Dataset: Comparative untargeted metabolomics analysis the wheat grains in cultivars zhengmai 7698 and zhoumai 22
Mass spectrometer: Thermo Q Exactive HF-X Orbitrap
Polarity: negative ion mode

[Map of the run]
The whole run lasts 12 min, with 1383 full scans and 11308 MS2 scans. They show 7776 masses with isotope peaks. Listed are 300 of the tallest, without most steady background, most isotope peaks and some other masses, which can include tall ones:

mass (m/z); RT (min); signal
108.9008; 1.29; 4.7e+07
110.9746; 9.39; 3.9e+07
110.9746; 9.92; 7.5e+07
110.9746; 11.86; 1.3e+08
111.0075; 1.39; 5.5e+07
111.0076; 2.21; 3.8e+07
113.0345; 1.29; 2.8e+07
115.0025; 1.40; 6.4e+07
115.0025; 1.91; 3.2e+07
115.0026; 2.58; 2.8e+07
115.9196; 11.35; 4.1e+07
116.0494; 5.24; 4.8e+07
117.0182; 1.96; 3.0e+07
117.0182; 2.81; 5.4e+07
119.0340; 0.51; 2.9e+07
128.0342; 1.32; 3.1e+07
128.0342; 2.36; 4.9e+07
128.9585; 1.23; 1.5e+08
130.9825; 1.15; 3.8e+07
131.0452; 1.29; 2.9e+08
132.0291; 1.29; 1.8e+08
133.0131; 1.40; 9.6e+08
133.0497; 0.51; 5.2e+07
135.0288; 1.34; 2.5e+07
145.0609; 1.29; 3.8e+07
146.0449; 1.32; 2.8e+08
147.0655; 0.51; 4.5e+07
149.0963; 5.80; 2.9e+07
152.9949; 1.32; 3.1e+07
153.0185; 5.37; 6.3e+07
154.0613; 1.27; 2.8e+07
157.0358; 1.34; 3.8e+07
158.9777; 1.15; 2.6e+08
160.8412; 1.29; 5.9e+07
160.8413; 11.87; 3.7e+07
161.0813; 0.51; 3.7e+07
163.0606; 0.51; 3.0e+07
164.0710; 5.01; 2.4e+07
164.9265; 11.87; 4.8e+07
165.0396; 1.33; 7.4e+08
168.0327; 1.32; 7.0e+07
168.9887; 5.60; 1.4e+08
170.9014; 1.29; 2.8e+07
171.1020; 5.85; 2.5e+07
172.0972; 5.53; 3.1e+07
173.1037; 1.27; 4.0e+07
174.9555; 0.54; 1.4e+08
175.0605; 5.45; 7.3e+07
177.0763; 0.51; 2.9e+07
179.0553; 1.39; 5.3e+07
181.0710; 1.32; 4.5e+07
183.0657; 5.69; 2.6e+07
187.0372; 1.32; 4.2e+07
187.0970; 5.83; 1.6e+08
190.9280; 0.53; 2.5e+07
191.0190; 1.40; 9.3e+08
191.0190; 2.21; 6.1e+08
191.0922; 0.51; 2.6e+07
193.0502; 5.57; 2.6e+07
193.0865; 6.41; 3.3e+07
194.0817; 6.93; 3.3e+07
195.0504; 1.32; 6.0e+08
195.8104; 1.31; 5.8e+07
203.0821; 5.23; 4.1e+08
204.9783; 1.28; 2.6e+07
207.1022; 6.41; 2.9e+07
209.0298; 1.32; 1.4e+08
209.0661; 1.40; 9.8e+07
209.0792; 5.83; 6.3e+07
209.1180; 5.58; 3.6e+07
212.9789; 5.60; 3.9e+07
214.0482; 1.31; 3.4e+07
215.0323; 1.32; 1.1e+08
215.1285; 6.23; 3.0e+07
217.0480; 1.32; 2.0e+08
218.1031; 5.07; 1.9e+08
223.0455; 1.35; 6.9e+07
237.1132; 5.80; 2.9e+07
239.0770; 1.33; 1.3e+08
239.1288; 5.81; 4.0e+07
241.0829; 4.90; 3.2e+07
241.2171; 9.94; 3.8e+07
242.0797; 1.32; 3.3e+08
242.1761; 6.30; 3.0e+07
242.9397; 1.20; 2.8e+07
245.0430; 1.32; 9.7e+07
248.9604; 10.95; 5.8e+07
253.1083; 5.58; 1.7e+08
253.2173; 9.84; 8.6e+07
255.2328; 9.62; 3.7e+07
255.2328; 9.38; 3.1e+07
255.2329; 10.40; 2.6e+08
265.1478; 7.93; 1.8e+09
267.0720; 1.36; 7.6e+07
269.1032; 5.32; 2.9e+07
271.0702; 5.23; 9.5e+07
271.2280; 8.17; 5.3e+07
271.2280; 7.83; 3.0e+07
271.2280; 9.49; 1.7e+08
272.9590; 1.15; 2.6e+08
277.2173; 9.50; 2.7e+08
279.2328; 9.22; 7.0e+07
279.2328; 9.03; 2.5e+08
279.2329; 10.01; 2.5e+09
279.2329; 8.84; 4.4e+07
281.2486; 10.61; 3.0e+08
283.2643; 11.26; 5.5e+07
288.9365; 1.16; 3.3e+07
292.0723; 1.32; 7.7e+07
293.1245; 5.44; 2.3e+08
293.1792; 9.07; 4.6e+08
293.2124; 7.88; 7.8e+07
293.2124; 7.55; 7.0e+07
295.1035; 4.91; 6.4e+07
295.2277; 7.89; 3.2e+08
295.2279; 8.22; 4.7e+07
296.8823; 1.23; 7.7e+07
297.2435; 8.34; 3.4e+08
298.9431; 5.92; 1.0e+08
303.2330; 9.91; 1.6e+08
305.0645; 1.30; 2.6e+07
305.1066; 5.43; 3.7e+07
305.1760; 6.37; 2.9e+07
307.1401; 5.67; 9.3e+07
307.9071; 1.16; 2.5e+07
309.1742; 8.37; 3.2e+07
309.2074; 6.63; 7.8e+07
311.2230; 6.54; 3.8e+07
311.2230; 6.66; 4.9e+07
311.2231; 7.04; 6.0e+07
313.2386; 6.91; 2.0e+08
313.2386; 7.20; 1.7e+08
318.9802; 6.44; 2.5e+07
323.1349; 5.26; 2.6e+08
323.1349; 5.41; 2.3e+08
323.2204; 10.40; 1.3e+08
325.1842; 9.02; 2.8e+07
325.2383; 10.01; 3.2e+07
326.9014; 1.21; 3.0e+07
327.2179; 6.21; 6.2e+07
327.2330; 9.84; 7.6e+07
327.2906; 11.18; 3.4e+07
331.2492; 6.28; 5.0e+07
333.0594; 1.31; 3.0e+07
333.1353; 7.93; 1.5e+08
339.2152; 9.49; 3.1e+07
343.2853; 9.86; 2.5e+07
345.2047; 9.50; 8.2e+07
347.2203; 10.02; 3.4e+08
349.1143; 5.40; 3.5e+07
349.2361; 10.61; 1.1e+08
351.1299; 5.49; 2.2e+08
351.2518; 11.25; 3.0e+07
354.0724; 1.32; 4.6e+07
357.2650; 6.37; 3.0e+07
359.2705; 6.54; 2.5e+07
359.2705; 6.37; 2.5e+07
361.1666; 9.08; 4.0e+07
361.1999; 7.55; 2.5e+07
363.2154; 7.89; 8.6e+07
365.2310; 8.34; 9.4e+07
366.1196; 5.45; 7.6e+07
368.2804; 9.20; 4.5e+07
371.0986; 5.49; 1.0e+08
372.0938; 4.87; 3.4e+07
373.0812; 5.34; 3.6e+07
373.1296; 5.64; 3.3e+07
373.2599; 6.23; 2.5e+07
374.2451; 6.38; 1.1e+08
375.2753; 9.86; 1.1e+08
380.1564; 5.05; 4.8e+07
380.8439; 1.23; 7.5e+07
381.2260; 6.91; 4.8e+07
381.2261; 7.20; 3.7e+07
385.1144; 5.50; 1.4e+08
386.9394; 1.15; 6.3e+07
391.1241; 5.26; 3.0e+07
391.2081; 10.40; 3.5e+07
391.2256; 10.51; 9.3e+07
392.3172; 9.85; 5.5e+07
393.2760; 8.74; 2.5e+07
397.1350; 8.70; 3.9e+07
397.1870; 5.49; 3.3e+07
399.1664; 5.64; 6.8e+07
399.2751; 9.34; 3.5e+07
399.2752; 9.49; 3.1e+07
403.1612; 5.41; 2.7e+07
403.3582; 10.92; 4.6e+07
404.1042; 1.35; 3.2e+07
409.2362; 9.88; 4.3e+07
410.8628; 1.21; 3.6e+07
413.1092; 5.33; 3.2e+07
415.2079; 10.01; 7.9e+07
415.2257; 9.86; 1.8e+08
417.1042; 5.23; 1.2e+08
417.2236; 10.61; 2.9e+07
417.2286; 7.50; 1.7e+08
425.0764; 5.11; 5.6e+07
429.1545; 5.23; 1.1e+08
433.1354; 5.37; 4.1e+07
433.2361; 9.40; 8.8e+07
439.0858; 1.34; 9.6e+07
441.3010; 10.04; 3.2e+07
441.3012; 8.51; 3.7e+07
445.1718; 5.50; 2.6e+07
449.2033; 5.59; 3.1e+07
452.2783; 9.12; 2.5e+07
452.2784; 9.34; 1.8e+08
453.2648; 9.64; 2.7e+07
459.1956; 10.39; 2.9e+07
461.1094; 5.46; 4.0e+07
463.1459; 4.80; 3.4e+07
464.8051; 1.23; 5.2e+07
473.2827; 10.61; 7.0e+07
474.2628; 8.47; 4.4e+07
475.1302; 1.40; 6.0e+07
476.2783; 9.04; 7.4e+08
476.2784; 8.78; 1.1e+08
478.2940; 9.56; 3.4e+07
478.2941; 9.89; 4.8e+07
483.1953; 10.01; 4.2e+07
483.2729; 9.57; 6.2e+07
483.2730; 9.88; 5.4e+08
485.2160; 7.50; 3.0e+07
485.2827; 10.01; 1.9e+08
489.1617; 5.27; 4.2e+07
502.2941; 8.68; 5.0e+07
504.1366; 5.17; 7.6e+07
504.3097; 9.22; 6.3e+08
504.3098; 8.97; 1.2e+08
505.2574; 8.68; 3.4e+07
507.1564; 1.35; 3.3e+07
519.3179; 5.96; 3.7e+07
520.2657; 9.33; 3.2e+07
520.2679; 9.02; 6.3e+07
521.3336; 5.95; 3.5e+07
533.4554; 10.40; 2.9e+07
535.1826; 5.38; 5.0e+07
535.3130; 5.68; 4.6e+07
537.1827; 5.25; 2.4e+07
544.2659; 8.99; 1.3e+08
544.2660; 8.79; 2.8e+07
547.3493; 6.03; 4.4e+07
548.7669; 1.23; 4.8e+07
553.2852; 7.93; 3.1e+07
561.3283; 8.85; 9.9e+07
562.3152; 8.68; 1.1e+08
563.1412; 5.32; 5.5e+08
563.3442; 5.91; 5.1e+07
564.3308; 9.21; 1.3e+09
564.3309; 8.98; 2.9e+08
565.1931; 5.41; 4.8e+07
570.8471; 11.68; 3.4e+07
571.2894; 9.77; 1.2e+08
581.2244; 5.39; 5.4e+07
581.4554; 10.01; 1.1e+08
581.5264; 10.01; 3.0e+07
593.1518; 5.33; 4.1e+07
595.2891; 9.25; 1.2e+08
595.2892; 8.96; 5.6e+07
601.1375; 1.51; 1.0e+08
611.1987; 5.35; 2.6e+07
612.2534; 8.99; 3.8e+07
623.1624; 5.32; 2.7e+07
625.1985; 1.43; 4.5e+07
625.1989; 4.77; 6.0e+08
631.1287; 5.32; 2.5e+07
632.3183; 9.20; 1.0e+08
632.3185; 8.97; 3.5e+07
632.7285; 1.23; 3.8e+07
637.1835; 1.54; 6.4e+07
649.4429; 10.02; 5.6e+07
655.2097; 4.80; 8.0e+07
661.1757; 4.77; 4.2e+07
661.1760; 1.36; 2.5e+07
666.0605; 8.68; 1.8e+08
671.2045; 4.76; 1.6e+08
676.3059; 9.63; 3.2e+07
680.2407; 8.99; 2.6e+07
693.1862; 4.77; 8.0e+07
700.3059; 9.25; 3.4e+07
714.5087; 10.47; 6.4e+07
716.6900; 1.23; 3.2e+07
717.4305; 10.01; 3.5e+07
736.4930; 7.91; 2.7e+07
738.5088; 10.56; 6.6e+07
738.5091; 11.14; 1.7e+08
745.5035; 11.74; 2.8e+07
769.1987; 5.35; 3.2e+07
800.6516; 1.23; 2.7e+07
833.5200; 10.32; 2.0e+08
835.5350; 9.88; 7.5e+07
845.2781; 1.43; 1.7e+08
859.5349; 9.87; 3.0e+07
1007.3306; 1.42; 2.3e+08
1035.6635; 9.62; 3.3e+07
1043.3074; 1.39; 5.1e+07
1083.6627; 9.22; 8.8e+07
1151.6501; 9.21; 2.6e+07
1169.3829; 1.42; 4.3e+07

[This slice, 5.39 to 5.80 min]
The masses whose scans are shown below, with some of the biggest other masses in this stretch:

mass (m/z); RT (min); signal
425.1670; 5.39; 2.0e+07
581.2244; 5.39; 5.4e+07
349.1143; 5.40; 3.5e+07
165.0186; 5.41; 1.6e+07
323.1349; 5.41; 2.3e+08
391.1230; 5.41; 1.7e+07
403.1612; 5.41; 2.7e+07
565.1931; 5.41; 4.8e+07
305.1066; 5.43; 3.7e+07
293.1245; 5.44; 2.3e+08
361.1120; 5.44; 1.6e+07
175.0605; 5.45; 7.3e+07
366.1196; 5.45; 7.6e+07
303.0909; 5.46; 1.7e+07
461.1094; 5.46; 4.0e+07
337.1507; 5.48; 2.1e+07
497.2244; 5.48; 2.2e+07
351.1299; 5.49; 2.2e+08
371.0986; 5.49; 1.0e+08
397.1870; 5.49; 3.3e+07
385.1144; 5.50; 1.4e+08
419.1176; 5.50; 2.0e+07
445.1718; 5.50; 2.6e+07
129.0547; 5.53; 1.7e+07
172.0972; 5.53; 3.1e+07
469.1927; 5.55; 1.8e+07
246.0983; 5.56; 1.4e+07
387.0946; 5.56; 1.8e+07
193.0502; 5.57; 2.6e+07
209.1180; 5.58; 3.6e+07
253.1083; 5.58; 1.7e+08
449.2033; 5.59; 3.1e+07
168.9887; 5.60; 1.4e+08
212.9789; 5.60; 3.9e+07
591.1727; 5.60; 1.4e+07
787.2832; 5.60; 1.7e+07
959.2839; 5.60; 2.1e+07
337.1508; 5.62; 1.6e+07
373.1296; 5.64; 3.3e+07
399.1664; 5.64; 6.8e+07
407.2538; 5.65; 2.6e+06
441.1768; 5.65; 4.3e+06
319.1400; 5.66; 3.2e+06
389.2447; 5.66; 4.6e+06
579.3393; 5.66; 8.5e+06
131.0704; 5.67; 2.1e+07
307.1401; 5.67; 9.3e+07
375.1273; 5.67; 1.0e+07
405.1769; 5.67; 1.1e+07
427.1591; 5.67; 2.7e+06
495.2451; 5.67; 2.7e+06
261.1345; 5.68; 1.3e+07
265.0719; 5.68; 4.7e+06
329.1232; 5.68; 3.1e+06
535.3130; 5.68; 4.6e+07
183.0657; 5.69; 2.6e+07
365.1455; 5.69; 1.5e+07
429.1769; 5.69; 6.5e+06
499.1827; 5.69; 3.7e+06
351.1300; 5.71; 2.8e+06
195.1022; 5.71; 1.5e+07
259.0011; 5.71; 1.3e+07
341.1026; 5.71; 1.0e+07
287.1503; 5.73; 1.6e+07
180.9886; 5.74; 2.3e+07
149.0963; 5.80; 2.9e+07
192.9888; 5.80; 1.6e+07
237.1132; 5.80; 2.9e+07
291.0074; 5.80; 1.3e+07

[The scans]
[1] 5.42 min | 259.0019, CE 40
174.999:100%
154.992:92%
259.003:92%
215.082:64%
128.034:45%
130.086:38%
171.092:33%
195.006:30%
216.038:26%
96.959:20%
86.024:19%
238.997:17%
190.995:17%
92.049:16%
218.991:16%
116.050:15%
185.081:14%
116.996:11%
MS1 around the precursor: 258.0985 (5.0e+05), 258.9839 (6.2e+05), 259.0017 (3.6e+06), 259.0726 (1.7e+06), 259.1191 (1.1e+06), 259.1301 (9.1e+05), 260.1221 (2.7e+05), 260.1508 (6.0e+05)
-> Ion formula probably C6H4F7O3-. What was isolated is the M+2 isotope of that ion. The spectrum may be mixed.

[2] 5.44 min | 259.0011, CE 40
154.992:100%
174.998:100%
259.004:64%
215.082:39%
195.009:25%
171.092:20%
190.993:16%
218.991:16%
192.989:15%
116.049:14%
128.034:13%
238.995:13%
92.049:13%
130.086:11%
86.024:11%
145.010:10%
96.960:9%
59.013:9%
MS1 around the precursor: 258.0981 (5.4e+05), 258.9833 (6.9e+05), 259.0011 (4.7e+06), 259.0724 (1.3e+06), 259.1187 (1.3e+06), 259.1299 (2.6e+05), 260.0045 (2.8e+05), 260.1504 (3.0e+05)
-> No confident formula. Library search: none.

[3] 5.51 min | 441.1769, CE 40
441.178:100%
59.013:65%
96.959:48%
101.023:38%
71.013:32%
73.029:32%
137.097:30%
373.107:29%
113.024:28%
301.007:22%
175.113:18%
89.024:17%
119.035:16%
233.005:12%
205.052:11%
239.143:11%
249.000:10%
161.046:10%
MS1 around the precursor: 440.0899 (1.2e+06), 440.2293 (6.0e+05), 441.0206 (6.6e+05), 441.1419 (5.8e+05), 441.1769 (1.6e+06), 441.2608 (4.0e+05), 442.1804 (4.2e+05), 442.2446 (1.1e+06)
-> No confident formula. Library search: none. The spectrum may be mixed.

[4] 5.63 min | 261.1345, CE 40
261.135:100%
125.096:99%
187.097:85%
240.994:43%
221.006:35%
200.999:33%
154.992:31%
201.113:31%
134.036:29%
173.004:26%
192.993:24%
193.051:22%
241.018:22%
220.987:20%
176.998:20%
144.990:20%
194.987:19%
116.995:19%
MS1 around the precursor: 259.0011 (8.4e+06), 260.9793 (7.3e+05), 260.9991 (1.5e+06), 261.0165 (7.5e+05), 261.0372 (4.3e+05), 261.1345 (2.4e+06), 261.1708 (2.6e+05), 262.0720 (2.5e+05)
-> Precursor loses C2H4O2 to 201.113. No confident formula. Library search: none. The spectrum may be mixed.

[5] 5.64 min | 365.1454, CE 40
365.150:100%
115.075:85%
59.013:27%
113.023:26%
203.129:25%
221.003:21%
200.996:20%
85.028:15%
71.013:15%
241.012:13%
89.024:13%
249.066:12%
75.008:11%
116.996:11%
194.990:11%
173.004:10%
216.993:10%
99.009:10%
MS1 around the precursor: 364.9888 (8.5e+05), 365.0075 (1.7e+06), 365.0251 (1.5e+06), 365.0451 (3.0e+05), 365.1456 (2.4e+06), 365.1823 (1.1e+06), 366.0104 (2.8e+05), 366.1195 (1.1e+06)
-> No confident formula. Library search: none. The spectrum may be mixed.

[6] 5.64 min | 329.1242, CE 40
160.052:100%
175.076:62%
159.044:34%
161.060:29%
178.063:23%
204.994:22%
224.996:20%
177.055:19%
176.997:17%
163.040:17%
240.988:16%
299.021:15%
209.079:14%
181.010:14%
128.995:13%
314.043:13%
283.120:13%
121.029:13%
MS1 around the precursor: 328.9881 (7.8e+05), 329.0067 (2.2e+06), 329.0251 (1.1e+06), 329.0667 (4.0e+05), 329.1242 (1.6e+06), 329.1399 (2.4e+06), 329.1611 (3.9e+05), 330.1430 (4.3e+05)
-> Ion formula probably C15H21O8-. The spectrum may be mixed.
Peak assignments: 121.029 = C7H5O2- | 159.044 = C10H7O2- | 160.052 = C10H8O2-• | 161.060 = C10H9O2- | 163.040 = C9H7O3- | 175.076 = C11H11O2- | 177.055 = C10H9O3- | 178.063 = C10H10O3-•

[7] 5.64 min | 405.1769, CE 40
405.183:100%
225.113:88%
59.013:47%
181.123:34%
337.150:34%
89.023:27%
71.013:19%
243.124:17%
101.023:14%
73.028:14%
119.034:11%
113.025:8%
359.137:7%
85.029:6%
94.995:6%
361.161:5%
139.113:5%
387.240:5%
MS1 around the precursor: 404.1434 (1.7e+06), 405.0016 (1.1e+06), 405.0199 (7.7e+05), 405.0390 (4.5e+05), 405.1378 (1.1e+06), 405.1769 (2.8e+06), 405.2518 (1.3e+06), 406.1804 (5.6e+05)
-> Precursor loses C6H12O6 to 225.113. No confident formula. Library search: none. The spectrum may be mixed.

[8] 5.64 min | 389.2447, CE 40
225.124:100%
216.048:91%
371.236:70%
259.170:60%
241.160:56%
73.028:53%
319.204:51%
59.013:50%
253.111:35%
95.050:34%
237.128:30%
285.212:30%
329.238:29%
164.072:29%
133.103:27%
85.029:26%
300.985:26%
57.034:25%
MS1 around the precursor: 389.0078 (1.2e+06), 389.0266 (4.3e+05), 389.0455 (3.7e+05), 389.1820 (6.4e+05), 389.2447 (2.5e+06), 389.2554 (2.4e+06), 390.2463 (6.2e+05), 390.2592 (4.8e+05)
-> No confident formula. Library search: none. The spectrum may be mixed.

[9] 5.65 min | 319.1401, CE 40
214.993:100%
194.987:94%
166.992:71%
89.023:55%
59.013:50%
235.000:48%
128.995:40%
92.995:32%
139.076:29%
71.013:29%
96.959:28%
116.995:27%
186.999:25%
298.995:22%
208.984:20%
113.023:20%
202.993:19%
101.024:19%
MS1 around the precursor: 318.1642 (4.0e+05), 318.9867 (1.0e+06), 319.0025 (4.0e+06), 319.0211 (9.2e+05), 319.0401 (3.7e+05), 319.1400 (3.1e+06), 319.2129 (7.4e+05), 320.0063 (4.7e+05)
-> The ion is C14H23O8-. Much of the strong signal is not assigned to this ion. The spectrum may be mixed.

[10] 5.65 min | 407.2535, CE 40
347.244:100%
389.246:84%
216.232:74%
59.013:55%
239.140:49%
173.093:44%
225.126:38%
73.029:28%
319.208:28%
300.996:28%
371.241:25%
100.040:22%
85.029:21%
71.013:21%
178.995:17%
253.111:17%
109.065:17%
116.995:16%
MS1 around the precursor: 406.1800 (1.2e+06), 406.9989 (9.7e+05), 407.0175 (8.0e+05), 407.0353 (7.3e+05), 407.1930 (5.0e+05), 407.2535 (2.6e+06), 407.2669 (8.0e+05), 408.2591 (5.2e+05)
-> No confident formula. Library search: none. The spectrum may be mixed.

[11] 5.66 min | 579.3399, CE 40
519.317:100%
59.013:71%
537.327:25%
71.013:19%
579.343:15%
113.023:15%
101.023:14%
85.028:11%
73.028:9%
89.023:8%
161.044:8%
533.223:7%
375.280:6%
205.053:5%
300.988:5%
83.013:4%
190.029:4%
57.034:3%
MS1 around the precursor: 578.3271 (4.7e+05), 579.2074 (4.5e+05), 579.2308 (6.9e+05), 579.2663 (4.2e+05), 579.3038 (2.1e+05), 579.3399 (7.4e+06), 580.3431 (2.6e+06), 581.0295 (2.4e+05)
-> The ion is C28H51O12-.
Peak assignments: 59.013 = C2H3O2- | 71.013 = C3H3O2- | 73.028 = C3H5O2- | 85.028 = C4H5O2- | 89.023 = C3H5O3- | 101.023 = C4H5O3- | 113.023 = C5H5O3- | 161.044 = C6H9O5- | 537.327 = C26H49O11- loss of C2H2O

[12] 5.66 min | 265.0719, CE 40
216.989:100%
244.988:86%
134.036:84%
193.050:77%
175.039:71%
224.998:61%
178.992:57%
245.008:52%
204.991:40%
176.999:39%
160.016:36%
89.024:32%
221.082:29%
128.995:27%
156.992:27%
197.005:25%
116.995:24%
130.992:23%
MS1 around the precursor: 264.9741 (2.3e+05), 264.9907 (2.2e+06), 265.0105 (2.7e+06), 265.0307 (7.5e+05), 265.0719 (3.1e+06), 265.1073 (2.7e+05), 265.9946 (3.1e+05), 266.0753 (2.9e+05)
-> The ion is C13H13O6-. The spectrum may be mixed.

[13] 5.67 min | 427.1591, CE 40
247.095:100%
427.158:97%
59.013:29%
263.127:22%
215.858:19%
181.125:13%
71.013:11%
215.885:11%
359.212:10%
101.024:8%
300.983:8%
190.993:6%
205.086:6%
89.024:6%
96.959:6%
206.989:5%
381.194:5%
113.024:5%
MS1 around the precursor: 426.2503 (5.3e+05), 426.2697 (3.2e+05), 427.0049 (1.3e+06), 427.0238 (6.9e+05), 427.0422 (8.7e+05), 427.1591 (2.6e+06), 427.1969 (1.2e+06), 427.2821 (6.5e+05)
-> Precursor loses C6H12O6 to 247.095. No confident formula. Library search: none. The spectrum may be mixed.

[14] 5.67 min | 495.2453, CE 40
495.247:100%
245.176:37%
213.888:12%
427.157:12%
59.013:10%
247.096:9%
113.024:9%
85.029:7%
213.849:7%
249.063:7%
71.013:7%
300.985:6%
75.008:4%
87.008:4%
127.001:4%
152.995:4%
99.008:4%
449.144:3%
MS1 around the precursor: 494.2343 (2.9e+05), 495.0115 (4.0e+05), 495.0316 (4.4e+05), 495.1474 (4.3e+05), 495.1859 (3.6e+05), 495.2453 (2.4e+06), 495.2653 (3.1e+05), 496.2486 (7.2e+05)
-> No confident formula. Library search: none.

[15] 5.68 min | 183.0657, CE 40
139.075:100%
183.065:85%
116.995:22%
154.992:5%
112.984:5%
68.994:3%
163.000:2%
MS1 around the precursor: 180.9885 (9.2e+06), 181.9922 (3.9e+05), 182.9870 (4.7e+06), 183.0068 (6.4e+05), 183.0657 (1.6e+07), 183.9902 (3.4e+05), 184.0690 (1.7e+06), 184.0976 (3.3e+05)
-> Precursor loses CO2 to 139.075. Formula candidates: C9H11O4-, score 0.76. If right, neutral C9H12O4, [M-H]-. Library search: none.

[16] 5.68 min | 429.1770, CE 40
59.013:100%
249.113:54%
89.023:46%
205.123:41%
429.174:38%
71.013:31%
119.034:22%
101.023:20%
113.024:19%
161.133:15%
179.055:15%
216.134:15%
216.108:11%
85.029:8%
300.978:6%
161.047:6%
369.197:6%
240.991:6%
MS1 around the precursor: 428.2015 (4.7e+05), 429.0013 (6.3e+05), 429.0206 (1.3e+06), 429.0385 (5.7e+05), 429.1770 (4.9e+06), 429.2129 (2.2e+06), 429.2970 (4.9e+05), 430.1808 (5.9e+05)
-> Ion formula probably C20H29O10-. This scan alone may not settle the call. The spectrum may be mixed.
Structure candidates for C20H30O10 [M-H]-, most likely first: CC(C=CC(=O)O)=CC=CCC(OC1OC(CO)C(O)C(O)C1O)C(C)CC(=O)O: 11% | something else: 89%
Peak assignments: 59.013 = C2H3O2- | 71.013 = C3H3O2- | 85.029 = C4H5O2- | 89.023 = C3H5O3- | 101.023 = C4H5O3- | 113.024 = C5H5O3- | 119.034 = C4H7O4- | 161.133 = C12H17- | 179.055 = C6H11O6- | 205.123 = C13H17O2- | 429.174 = C20H29O10- precursor

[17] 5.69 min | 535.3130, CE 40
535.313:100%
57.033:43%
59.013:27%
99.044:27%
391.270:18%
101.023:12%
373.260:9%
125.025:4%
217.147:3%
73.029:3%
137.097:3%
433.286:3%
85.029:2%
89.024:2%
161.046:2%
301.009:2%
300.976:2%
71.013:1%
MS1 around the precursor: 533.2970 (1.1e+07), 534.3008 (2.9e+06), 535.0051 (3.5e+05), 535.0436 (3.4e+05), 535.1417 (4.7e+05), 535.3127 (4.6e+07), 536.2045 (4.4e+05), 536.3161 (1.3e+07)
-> No confident formula. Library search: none.

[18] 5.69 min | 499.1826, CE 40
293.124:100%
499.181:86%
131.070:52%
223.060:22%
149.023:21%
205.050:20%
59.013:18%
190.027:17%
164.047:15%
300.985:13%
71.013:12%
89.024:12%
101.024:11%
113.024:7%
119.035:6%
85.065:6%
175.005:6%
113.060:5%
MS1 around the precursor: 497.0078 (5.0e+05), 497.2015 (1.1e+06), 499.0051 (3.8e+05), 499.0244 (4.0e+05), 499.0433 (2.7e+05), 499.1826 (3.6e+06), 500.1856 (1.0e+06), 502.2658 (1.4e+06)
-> No confident formula. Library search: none.

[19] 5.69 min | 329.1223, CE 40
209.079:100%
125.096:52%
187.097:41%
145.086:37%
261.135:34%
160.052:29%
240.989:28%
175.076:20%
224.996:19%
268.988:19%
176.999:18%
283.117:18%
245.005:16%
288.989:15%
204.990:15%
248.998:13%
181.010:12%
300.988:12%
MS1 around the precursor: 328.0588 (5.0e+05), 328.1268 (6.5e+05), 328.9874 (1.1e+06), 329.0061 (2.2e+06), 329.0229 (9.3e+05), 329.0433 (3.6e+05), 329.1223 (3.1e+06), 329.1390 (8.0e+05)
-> Ion formula probably C13H22NaO8-. Another ion of the same compound would help confirm this. The spectrum may be mixed.
Peak assignments: 125.096 = C8H13O- | 145.086 = C7H13O3- | 160.052 = C10H8O2-• | 175.076 = C11H11O2- | 181.010 = C6H6NaO5- | 187.097 = C9H15O4- | 209.079 = C9H14NaO4-

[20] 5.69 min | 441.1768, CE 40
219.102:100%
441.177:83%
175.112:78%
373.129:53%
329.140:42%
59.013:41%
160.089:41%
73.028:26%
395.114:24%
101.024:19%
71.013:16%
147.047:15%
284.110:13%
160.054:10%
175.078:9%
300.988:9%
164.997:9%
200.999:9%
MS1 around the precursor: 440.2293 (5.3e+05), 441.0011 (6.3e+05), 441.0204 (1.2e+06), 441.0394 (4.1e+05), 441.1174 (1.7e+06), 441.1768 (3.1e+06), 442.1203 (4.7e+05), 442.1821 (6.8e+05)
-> No confident formula. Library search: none. The spectrum may be mixed.

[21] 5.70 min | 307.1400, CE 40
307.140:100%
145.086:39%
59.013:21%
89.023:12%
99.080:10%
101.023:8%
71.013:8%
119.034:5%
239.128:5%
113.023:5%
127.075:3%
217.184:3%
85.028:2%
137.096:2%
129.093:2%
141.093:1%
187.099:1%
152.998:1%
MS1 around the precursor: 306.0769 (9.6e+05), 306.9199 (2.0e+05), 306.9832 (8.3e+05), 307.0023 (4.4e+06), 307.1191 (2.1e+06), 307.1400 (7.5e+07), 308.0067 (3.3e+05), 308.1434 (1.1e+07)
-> Precursor loses C6H10O5 to 145.086. No confident formula. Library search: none.

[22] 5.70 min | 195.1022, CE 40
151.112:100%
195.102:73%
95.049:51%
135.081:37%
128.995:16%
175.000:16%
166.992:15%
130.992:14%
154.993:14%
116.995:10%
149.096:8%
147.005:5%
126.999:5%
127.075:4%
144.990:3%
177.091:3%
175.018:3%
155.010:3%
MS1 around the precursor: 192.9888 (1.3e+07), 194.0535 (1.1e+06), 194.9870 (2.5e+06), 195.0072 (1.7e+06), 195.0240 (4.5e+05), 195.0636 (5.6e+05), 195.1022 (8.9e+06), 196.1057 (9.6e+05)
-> Ion formula probably C11H15O3-.
Peak assignments: 95.049 = C6H7O- | 135.081 = C9H11O- loss of C2H4O2 | 149.096 = C10H13O- loss of CH2O2 | 151.112 = C10H15O- loss of CO2 | 195.102 = C11H15O3- precursor

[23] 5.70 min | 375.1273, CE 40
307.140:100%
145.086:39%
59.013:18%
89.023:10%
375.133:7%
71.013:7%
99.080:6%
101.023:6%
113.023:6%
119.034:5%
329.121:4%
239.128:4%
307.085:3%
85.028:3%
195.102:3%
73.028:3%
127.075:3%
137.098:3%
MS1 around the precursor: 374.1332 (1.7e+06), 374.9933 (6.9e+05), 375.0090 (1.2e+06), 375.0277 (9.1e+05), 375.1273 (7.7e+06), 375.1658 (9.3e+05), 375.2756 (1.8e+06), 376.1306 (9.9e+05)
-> Ion formula probably C14H24NaO10-. Another ion of the same compound would help confirm this.

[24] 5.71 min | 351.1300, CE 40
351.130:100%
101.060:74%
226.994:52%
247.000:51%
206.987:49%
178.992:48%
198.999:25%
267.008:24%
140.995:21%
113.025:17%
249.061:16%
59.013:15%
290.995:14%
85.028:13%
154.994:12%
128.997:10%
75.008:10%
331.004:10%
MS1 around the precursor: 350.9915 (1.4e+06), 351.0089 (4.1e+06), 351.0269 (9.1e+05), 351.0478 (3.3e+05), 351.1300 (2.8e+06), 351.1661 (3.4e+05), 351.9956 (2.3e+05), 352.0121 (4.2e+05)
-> No confident formula. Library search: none. The spectrum may be mixed.

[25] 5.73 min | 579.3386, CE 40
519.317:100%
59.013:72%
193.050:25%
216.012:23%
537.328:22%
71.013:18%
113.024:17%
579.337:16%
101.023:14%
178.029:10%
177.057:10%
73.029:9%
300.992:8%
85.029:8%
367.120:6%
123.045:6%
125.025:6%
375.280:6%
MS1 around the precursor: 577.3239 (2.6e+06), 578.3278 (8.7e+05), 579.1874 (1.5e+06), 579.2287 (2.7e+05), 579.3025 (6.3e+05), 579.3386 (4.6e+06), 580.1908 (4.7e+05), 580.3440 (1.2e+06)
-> No confident formula. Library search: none.

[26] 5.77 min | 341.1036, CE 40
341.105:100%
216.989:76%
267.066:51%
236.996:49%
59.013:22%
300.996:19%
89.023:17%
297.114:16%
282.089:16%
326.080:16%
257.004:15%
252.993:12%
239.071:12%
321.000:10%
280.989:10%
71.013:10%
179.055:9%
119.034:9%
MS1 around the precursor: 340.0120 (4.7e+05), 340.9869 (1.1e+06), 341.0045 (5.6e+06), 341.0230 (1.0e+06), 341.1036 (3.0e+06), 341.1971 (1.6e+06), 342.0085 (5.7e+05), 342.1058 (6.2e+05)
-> No confident formula. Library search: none. The spectrum may be mixed.

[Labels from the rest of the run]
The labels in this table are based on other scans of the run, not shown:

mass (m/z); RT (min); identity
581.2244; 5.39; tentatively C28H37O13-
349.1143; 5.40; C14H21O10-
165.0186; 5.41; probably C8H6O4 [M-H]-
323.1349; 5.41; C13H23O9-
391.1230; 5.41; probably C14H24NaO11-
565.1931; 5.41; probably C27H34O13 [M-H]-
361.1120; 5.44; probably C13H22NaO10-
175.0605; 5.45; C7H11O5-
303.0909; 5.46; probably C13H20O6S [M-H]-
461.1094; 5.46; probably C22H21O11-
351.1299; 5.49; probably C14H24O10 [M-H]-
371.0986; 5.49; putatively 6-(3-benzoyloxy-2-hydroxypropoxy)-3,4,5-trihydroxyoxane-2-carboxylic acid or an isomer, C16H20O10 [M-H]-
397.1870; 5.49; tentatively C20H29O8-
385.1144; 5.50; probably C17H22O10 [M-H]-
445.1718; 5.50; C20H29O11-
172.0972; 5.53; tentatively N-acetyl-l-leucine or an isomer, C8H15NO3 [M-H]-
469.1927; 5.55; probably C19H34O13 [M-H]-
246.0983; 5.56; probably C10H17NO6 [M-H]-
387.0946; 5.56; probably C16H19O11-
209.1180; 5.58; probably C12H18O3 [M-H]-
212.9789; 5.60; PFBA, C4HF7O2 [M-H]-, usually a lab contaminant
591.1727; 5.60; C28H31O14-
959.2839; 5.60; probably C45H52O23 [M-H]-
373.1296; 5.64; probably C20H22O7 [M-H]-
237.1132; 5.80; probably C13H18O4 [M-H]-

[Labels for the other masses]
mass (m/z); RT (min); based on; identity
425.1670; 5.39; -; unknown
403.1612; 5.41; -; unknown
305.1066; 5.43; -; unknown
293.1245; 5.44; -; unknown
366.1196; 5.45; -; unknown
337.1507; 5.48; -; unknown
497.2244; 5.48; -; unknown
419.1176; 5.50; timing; probably [M-H+HCOONa]- of the molecule that gives 351.1299 (C14H24O10)
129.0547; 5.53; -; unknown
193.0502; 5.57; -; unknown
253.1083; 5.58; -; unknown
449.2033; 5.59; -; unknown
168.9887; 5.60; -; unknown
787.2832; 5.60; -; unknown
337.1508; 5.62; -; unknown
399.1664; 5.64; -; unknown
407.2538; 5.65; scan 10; unknown
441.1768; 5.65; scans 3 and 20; unknown
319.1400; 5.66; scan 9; probably C14H23O8- (the spectrum may be mixed)
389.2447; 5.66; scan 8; unknown
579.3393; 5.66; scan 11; C28H51O12-
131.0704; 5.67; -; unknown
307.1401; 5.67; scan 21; unknown
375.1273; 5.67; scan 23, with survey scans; probably an isotope peak of 373.1296, and not the ion that its scan alone suggests
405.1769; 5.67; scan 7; unknown
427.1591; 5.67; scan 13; unknown
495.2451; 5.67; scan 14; unknown
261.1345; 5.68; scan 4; unknown
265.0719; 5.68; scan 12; probably C13H13O6- (the spectrum may be mixed)
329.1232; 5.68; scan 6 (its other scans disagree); tentatively C15H21O8- (the spectrum may be mixed)
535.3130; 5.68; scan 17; unknown
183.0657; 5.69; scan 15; unknown
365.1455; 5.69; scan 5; unknown
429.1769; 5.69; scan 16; tentatively C20H29O10- (the spectrum may be mixed)
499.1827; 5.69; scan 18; unknown
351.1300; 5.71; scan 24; unknown
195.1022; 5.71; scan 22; tentatively C11H15O3-
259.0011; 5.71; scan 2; unknown
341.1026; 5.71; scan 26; unknown
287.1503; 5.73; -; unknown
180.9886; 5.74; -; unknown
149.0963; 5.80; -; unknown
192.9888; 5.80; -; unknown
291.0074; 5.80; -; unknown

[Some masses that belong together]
- At 5.49 min, 2 masses probably come from one molecule, C14H24O10: 351.1299 [M-H]- and 419.1176 [M-H+HCOONa]-.